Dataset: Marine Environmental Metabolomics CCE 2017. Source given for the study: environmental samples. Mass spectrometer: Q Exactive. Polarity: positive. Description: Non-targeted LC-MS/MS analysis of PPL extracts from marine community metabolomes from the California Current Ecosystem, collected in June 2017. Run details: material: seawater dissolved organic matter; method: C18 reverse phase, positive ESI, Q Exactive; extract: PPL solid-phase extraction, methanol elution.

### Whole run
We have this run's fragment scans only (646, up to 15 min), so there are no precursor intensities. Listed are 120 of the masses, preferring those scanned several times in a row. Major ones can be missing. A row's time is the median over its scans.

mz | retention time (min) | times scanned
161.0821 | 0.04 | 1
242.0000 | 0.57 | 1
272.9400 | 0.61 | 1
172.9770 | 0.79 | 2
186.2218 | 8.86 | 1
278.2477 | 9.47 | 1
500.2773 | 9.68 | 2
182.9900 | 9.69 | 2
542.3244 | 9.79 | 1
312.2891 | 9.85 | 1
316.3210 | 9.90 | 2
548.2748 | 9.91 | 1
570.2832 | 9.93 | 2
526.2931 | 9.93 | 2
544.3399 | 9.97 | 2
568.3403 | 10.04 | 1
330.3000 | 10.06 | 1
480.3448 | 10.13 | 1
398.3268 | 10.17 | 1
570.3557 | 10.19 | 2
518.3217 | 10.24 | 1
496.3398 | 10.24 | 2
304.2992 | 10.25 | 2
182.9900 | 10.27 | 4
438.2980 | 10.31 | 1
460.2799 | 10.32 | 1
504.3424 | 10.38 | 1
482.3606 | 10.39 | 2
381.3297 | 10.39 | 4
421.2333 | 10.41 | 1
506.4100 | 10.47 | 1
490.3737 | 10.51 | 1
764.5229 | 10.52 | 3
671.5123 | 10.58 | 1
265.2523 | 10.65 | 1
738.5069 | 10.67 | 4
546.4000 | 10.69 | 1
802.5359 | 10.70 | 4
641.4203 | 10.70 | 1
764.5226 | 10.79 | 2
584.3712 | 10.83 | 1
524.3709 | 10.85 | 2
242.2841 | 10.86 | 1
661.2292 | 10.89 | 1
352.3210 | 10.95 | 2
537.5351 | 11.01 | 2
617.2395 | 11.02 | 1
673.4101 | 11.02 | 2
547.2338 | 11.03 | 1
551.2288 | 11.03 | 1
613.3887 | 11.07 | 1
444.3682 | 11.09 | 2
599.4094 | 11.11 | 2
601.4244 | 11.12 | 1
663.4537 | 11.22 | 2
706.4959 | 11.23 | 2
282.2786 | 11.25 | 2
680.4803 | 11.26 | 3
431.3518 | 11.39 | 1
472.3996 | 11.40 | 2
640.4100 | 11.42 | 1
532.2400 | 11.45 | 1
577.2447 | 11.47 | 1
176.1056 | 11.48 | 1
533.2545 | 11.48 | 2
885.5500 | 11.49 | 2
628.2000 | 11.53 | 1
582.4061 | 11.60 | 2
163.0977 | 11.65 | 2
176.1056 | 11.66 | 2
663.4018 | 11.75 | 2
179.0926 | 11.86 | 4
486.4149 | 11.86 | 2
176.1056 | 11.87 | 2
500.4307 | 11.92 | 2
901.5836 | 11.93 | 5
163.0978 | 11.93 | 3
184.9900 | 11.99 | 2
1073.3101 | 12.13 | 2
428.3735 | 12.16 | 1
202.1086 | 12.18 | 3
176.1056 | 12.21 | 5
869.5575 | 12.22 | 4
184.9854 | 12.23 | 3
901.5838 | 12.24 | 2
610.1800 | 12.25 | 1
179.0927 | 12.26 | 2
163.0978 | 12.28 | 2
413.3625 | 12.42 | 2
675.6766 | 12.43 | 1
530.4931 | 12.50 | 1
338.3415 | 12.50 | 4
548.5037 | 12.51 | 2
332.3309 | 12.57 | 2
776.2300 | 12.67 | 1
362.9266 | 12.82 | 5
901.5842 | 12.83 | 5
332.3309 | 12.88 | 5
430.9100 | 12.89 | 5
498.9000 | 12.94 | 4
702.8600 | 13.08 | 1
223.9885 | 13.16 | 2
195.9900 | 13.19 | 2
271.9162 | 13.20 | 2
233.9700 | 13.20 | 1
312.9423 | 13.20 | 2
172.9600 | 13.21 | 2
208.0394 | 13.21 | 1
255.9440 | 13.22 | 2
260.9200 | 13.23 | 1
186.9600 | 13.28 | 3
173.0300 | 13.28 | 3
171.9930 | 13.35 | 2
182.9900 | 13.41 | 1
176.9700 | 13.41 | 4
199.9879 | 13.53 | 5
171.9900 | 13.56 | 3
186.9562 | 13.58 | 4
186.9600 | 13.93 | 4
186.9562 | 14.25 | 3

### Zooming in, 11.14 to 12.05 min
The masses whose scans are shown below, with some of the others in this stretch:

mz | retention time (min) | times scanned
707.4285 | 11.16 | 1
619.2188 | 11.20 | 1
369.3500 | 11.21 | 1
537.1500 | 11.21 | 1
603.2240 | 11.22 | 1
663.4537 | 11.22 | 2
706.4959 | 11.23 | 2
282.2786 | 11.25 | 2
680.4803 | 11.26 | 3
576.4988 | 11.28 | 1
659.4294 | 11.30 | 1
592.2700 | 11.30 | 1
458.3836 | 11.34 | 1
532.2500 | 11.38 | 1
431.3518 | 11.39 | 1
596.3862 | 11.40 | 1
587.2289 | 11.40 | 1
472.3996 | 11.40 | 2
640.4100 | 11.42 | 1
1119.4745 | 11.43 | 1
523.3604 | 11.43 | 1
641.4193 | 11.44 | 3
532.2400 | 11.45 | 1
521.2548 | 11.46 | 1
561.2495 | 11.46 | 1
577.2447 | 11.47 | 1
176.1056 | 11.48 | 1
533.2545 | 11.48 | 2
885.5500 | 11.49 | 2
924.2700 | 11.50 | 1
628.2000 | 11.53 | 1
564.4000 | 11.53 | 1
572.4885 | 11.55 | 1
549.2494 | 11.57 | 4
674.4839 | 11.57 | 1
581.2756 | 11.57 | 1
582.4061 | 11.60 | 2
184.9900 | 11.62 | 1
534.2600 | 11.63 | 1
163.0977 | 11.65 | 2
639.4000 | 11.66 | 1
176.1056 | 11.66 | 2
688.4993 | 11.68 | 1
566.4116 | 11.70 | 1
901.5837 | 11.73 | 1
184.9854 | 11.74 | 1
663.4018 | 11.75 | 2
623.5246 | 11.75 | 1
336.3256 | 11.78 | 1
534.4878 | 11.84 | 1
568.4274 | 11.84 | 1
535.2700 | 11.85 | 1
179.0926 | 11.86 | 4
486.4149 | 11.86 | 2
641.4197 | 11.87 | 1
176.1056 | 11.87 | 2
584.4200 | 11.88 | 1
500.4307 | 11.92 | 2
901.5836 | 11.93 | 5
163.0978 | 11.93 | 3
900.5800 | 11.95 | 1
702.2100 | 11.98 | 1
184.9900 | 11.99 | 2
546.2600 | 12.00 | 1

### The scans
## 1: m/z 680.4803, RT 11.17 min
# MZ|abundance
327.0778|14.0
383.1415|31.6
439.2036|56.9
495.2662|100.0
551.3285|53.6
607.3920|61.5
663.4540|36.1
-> Assigned ions: 663.4540 C42H64O4P+, 607.3920 C38H56O4P+, 551.3285 C34H48O4P+, 495.2662 C30H40O4P+, 439.2036 C26H32O4P+, 383.1415 C22H24O4P+. [M+NH4]+ of C42H63O4P, probably Tris(2,4-di-tert-butylphenyl)phosphate, CC(C)(C)c1ccc(OP(=O)(Oc2ccc(C(C)(C)C)cc2C(C)(C)C)Oc2ccc(C(C)(C)C)cc2C(C)(C)C)c(C(C)(C)C)c1.
Ranked candidates for C42H63O4P [M+NH4]+:
- Tris(2,4-di-tert-butylphenyl)phosphate, CC(C)(C)c1ccc(OP(=O)(Oc2ccc(C(C)(C)C)cc2C(C)(C)C)Oc2ccc(C(C)(C)C)cc2C(C)(C)C)c(C(C)(C)C)c1, p=84%
- not listed, p=16%

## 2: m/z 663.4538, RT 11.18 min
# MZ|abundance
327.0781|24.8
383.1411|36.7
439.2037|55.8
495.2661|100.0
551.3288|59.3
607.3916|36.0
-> Elutes with scan 1, and together they fit one molecule, C42H63O4P, as [M+NH4]+ there and [M+H]+ here. Assigned product ions: 607.3916 C38H56O4P+, 551.3288 C34H48O4P+, 495.2661 C30H40O4P+, 439.2037 C26H32O4P+, 383.1411 C22H24O4P+. Neutral formula C42H63O4P ([M+H]+); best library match Tris(2,4-di-tert-butylphenyl)phosphate, SMILES CC(C)(C)c1ccc(OP(=O)(Oc2ccc(C(C)(C)C)cc2C(C)(C)C)Oc2ccc(C(C)(C)C)cc2C(C)(C)C)c(C(C)(C)C)c1.

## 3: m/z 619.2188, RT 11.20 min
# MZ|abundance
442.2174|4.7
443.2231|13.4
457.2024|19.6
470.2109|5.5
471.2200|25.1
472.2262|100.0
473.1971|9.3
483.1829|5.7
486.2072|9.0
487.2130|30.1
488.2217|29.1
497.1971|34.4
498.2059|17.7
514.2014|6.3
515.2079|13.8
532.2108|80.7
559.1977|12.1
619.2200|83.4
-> Candidate ion formulas, none certain: C35H31N4O7+ 0.08. Neutral losses: C2H4O2 to 559.1977.

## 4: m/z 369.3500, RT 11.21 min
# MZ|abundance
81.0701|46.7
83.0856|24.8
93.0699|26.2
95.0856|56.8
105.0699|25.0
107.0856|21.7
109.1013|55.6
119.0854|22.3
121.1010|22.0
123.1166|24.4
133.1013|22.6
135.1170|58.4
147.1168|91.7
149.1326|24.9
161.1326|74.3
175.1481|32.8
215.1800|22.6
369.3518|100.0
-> Assigned product ions: 161.1326 C12H17+, 147.1168 C11H15+, 135.1170 C10H15+, 95.0856 C7H11+. The ion is C27H45+.

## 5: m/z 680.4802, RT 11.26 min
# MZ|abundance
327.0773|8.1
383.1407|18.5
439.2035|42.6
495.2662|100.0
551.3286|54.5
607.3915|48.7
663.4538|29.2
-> Fragments: 551.3286 C34H48O4P+, 495.2662 C30H40O4P+. [M+NH4]+ of C42H63O4P, probably Tris(2,4-di-tert-butylphenyl)phosphate, CC(C)(C)c1ccc(OP(=O)(Oc2ccc(C(C)(C)C)cc2C(C)(C)C)Oc2ccc(C(C)(C)C)cc2C(C)(C)C)c(C(C)(C)C)c1. Class: Organic phosphoric acids and derivatives.
Ranked candidates for C42H63O4P [M+NH4]+:
- Tris(2,4-di-tert-butylphenyl)phosphate, CC(C)(C)c1ccc(OP(=O)(Oc2ccc(C(C)(C)C)cc2C(C)(C)C)Oc2ccc(C(C)(C)C)cc2C(C)(C)C)c(C(C)(C)C)c1, p=84%
- not listed, p=16%

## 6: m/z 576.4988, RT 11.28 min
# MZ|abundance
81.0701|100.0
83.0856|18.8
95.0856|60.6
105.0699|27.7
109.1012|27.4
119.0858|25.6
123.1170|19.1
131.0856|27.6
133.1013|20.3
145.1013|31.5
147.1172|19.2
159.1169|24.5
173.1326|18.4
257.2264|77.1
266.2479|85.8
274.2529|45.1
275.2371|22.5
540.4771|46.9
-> Assigned product ions: 266.2479 C17H32NO+, 81.0701 C6H9+. The ion is C36H66NO4+.

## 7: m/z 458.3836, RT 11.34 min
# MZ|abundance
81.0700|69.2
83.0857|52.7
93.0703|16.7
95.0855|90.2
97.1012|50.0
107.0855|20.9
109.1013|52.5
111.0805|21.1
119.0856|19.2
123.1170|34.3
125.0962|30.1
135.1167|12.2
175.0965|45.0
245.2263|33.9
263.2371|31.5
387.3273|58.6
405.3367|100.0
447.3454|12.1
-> Assigned ions: 405.3367 C26H45O3+, 95.0855 C7H11+, 81.0700 C6H9+. Best ion formula, uncertain: C26H52NO5+.

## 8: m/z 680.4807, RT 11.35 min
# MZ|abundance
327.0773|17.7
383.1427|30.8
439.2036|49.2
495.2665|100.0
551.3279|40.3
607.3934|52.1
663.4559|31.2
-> Fragment formulas: 607.3934 C38H56O4P+, 495.2665 C30H40O4P+. [M+NH4]+ of C42H63O4P, probably Tris(2,4-di-tert-butylphenyl)phosphate, CC(C)(C)c1ccc(OP(=O)(Oc2ccc(C(C)(C)C)cc2C(C)(C)C)Oc2ccc(C(C)(C)C)cc2C(C)(C)C)c(C(C)(C)C)c1.
Ranked candidates for C42H63O4P [M+NH4]+:
- Tris(2,4-di-tert-butylphenyl)phosphate, CC(C)(C)c1ccc(OP(=O)(Oc2ccc(C(C)(C)C)cc2C(C)(C)C)Oc2ccc(C(C)(C)C)cc2C(C)(C)C)c(C(C)(C)C)c1, p=84%
- not listed, p=16%

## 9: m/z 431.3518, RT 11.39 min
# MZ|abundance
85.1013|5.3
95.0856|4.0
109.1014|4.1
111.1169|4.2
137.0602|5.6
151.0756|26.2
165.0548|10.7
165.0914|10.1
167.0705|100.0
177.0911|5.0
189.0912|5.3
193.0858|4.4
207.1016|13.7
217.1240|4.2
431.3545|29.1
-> Assigned ions: 207.1016 C12H15O3+, 167.0705 C9H11O3+, 165.0914 C10H13O2+, 165.0548 C9H9O3+, 151.0756 C9H11O2+, 137.0602 C8H9O2+. The ion is C28H47O3+.

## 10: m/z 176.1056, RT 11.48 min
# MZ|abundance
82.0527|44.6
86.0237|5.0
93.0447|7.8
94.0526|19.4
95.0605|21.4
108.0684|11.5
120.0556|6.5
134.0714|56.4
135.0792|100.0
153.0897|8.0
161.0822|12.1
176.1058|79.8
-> By mass alone: 161.0822 C8H9N4+, 134.0714 C7H8N3+, 120.0556 C6H6N3+.

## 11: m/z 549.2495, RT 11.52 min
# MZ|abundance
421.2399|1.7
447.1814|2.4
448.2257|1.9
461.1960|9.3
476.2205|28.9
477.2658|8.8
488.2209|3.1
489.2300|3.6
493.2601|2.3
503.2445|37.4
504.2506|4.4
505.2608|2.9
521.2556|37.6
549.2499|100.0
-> C33H33N4O4+; most likely C33H32N4O4 as [M+H]+. No structure assigned. Class: Tetrapyrroles and derivatives. A better scan would help confirm this.
Ranked candidates for C33H32N4O4 [M+H]+:
- CCC1=C(C)C2=NC1=CC1=NC3=C4C5=NC(=CC6=NC(=C2)C(CC)=C6C)C(C)C5CCC(=O)C4(O)OC(=O)C3=C1C (in silico), p=12%
- not listed, p=88%

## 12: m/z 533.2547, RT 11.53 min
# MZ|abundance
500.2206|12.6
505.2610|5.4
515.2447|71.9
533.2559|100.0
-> Fragments: 515.2447 C33H31N4O2+, 505.2610 C32H33N4O2+. C33H33N4O3+; most likely C33H32N4O3 as [M+H]+. No structure assigned.

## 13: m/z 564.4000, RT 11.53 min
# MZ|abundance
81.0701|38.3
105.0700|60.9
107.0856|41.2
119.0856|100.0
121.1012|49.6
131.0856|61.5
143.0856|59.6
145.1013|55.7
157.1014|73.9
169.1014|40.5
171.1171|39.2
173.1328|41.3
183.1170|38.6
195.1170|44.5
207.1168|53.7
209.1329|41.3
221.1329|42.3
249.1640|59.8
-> Fragment formulas: 249.1640 C19H21+, 157.1014 C12H13+, 143.0856 C11H11+, 131.0856 C10H11+, 119.0856 C9H11+, 105.0700 C8H9+. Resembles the [M+H]+ spectrum of LPC 21:0 (m/z 566.4180); the precursor differs by -H2. That gives C29H58NO7P ([M+H]+). The scaffold is a hypothesis.

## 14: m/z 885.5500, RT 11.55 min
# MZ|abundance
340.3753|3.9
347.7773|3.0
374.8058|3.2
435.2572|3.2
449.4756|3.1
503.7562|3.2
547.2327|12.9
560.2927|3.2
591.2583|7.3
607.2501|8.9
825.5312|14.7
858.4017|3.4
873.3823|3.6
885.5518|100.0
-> Best ion formula, uncertain: C55H73N4O6+. This ion alone may not settle the call.

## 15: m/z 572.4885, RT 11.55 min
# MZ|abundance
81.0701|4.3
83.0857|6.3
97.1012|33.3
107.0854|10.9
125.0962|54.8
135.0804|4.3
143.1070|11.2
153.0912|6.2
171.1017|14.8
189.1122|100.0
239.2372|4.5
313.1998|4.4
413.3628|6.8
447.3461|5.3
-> Peaks explained: 189.1122 C9H17O4+, 171.1017 C9H15O3+, 125.0962 C8H13O+, 97.1012 C7H13+. C33H66NO6+; most likely C33H62O6 as [M+NH4]+. No structure assigned.

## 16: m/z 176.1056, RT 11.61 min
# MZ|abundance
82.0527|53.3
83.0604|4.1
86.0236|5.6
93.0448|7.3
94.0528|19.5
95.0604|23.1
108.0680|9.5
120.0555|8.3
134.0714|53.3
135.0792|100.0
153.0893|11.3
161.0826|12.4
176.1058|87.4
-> By mass alone: 161.0826 C8H9N4+, 134.0714 C7H8N3+, 120.0555 C6H6N3+.

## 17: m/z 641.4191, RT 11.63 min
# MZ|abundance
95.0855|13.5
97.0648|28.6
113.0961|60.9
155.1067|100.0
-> Assigned product ions: 155.1067 C9H15O2+, 113.0961 C7H13O+, 97.0648 C6H9O+, 95.0855 C7H11+. Tentatively Crassostreaxanthin A acetate, CC(=O)CC1CC(C)C(C)(CC(=O)C(C)=CC=CC(C)=CC=CC=C(C)C=CC=C(C)C#CC2=C(C)CC(OC(C)=O)CC2(C)C)O1 (C42H56O5, [M+H]+).
Ranked candidates for C42H56O5 [M+H]+:
- Crassostreaxanthin A acetate, CC(=O)CC1CC(C)C(C)(CC(=O)C(C)=CC=CC(C)=CC=CC=C(C)C=CC=C(C)C#CC2=C(C)CC(OC(C)=O)CC2(C)C)O1, p=66%
- not listed, p=34%

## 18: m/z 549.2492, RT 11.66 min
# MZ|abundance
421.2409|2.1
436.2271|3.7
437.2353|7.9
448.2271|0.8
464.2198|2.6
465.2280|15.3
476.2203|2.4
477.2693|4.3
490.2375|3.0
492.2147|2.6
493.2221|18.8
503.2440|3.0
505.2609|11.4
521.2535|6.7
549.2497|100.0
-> Candidate ion formulas, none certain: C27H42NaO8S+ 0.29; C33H33N4O4+ 0.29. Neutral losses: CO to 521.2535, CO2 to 505.2609, CH2O2 to 503.2440.

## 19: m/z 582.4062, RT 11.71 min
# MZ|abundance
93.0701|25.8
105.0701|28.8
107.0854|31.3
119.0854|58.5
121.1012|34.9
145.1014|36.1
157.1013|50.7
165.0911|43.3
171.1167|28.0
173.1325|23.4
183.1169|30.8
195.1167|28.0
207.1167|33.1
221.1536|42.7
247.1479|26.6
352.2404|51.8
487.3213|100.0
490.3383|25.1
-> By mass alone: 157.1013 C12H13+, 145.1014 C11H13+, 121.1012 C9H13+, 119.0854 C9H11+, 107.0854 C8H11+.

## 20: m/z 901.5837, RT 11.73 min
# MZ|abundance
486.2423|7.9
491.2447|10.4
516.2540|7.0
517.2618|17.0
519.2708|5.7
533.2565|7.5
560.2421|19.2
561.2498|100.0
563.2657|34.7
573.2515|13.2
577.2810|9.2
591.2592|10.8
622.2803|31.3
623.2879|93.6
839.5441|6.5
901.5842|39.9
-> Peaks explained: 623.2879 C36H39N4O6+, 561.2498 C34H33N4O4+. C56H77N4O6+; most likely C56H76N4O6 as [M+H]+. No structure assigned.

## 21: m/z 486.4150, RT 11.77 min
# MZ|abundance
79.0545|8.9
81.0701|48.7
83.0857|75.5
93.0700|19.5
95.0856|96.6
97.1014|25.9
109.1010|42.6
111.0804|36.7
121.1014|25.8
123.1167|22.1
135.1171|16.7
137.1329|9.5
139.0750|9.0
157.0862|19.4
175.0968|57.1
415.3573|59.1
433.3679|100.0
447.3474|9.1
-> Fragment formulas: 433.3679 C28H49O3+, 415.3573 C28H47O2+, 95.0856 C7H11+, 83.0857 C6H11+. The ion is C28H56NO5+.

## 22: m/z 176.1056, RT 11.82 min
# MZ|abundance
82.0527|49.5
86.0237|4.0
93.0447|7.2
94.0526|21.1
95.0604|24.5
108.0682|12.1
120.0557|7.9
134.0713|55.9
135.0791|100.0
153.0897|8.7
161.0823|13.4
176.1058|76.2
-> By mass alone: 161.0823 C8H9N4+, 134.0713 C7H8N3+, 120.0557 C6H6N3+.

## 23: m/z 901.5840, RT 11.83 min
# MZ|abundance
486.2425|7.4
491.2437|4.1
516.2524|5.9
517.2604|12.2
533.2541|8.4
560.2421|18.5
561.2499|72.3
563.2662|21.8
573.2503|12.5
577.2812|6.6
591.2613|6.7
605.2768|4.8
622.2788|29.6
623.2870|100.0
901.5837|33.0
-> Assigned ions: 623.2870 C36H39N4O6+, 563.2662 C34H35N4O4+, 561.2499 C34H33N4O4+. C56H77N4O6+; most likely C56H76N4O6 as [M+H]+. No structure assigned.

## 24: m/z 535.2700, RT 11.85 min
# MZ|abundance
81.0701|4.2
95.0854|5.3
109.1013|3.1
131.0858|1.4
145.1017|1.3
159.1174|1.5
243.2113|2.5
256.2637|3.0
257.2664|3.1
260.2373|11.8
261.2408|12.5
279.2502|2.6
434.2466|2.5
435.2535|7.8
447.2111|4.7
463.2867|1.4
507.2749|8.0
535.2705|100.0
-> Candidate ion formulas, none certain: C33H35N4O3+ 0.10. Neutral losses: CO to 507.2749. By mass alone: 159.1174 C12H15+, 131.0858 C10H11+, 109.1013 C8H13+, 95.0854 C7H11+, 81.0701 C6H9+.

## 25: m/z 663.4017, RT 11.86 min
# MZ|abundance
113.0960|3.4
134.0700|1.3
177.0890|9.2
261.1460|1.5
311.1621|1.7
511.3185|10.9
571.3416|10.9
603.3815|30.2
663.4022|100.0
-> Peaks explained: 511.3185 C33H44NaO3+, 177.0890 C9H14NaO2+. C42H56NaO5+; most likely C42H56O5 as [M+Na]+. No structure assigned.
Ranked candidates for C42H56O5 [M+Na]+:
- Crassostreaxanthin A acetate, CC(=O)CC1CC(C)C(C)(CC(=O)C(C)=CC=CC(C)=CC=CC=C(C)C=CC=C(C)C#CC2=C(C)CC(OC(C)=O)CC2(C)C)O1, p=33%
- not listed, p=67%

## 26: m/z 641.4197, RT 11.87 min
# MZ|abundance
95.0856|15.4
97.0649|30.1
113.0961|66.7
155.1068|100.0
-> Peaks explained: 155.1068 C9H15O2+, 113.0961 C7H13O+, 97.0649 C6H9O+, 95.0856 C7H11+. Tentatively Crassostreaxanthin A acetate, CC(=O)CC1CC(C)C(C)(CC(=O)C(C)=CC=CC(C)=CC=CC=C(C)C=CC=C(C)C#CC2=C(C)CC(OC(C)=O)CC2(C)C)O1 (C42H56O5, [M+H]+).
Ranked candidates for C42H56O5 [M+H]+:
- Crassostreaxanthin A acetate, CC(=O)CC1CC(C)C(C)(CC(=O)C(C)=CC=CC(C)=CC=CC=C(C)C=CC=C(C)C#CC2=C(C)CC(OC(C)=O)CC2(C)C)O1, p=66%
- not listed, p=34%

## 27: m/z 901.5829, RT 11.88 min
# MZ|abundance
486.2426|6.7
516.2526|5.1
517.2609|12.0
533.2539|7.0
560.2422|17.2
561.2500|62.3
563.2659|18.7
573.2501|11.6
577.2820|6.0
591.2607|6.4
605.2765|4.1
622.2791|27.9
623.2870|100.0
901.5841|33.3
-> Fragments: 623.2870 C36H39N4O6+, 573.2501 C35H33N4O4+, 563.2659 C34H35N4O4+, 561.2500 C34H33N4O4+, 533.2539 C33H33N4O3+, 517.2609 C33H33N4O2+. C56H77N4O6+; most likely C56H76N4O6 as [M+H]+. No structure assigned.

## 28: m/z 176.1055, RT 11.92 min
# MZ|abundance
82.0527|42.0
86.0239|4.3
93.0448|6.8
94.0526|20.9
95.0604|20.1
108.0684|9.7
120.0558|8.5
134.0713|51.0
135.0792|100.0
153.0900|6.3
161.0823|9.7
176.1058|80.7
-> By mass alone: 161.0823 C8H9N4+, 134.0713 C7H8N3+, 120.0558 C6H6N3+.

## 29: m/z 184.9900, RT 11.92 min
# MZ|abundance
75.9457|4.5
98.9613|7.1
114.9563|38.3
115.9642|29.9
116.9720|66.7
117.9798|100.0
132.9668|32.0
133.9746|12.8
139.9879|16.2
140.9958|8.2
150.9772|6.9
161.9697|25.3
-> Reads as inorganic or metal-containing ion.

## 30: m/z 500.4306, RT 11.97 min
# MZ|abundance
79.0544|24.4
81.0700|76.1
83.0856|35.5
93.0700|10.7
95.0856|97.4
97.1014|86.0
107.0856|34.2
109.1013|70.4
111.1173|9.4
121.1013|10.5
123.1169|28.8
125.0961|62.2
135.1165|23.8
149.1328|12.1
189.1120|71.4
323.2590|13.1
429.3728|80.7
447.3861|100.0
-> Fragment formulas: 97.1014 C7H13+, 95.0856 C7H11+. Best ion formula, uncertain: C29H58NO5+.

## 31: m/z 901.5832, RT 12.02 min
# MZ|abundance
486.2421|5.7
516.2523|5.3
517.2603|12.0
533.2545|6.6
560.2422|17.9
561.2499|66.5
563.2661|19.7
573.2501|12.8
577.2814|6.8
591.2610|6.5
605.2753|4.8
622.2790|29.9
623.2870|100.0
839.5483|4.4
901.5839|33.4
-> Peaks explained: 623.2870 C36H39N4O6+, 577.2814 C35H37N4O4+, 573.2501 C35H33N4O4+, 563.2661 C34H35N4O4+, 561.2499 C34H33N4O4+, 533.2545 C33H33N4O3+. C56H77N4O6+; most likely C56H76N4O6 as [M+H]+. No structure assigned. Class: Tetrapyrroles and derivatives.

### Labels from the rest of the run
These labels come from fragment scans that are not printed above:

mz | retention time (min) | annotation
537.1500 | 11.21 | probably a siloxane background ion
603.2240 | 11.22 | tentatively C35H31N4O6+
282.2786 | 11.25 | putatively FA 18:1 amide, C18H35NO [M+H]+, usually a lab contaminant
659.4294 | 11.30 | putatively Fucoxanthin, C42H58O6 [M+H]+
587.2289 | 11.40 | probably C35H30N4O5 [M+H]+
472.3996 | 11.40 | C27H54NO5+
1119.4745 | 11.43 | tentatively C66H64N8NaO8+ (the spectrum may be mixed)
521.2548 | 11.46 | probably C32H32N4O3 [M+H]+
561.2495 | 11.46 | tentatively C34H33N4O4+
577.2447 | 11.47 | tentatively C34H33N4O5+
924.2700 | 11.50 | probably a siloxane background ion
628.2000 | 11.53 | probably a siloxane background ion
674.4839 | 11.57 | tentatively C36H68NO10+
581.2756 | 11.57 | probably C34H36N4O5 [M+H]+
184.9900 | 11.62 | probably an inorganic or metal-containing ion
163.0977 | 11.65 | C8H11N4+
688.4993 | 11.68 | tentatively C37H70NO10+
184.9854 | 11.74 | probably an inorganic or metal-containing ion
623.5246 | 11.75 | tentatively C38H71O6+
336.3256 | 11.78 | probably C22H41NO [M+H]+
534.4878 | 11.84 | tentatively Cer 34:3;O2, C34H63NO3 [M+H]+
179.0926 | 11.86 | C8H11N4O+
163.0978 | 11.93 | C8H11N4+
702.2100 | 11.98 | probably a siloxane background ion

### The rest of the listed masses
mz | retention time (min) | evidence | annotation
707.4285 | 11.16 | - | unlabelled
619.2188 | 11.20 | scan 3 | unlabelled
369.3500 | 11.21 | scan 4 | C27H45+
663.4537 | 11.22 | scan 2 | putatively Tris(2,4-di-tert-butylphenyl)phosphate, C42H63O4P [M+H]+, usually a lab contaminant
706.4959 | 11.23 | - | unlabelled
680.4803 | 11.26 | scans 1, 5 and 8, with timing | probably [M+NH4]+ of the molecule that gives 663.4537 (putatively Tris(2,4-di-tert-butylphenyl)phosphate), usually a lab contaminant
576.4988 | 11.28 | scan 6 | C36H66NO4+
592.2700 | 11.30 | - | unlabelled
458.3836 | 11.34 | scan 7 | tentatively C26H52NO5+
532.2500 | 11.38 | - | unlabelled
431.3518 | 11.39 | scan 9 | C28H47O3+
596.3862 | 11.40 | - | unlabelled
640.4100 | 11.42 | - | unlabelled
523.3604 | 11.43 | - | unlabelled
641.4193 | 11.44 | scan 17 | tentatively Crassostreaxanthin A acetate, C42H56O5 [M+H]+
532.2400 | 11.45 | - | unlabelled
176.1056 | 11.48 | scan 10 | unlabelled
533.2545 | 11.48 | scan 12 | probably C33H32N4O3 [M+H]+
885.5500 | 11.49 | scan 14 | tentatively C55H73N4O6+
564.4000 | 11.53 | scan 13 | probably C29H58NO7P [M+H]+
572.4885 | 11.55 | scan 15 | probably C33H62O6 [M+NH4]+
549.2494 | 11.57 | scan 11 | probably C33H32N4O4 [M+H]+
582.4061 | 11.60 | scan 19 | unlabelled
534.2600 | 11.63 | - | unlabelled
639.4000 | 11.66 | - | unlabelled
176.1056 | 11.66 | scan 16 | unlabelled
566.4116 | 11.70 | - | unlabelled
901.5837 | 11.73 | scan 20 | probably C56H76N4O6 [M+H]+
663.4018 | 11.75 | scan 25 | probably C42H56O5 [M+Na]+
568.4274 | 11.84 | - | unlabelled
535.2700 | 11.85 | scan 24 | unlabelled
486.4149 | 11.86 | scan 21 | C28H56NO5+
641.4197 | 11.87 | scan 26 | tentatively Crassostreaxanthin A acetate, C42H56O5 [M+H]+
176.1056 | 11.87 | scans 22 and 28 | unlabelled
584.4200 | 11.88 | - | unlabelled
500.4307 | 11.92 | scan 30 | tentatively C29H58NO5+
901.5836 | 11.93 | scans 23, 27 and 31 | probably C56H76N4O6 [M+H]+
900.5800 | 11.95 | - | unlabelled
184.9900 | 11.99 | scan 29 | probably an inorganic or metal-containing ion
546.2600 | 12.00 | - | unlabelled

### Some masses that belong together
- At 11.22 min, 2 masses probably come from one molecule, putatively Tris(2,4-di-tert-butylphenyl)phosphate (C42H63O4P), usually a lab contaminant: 663.4537 [M+H]+ and 680.4803 [M+NH4]+.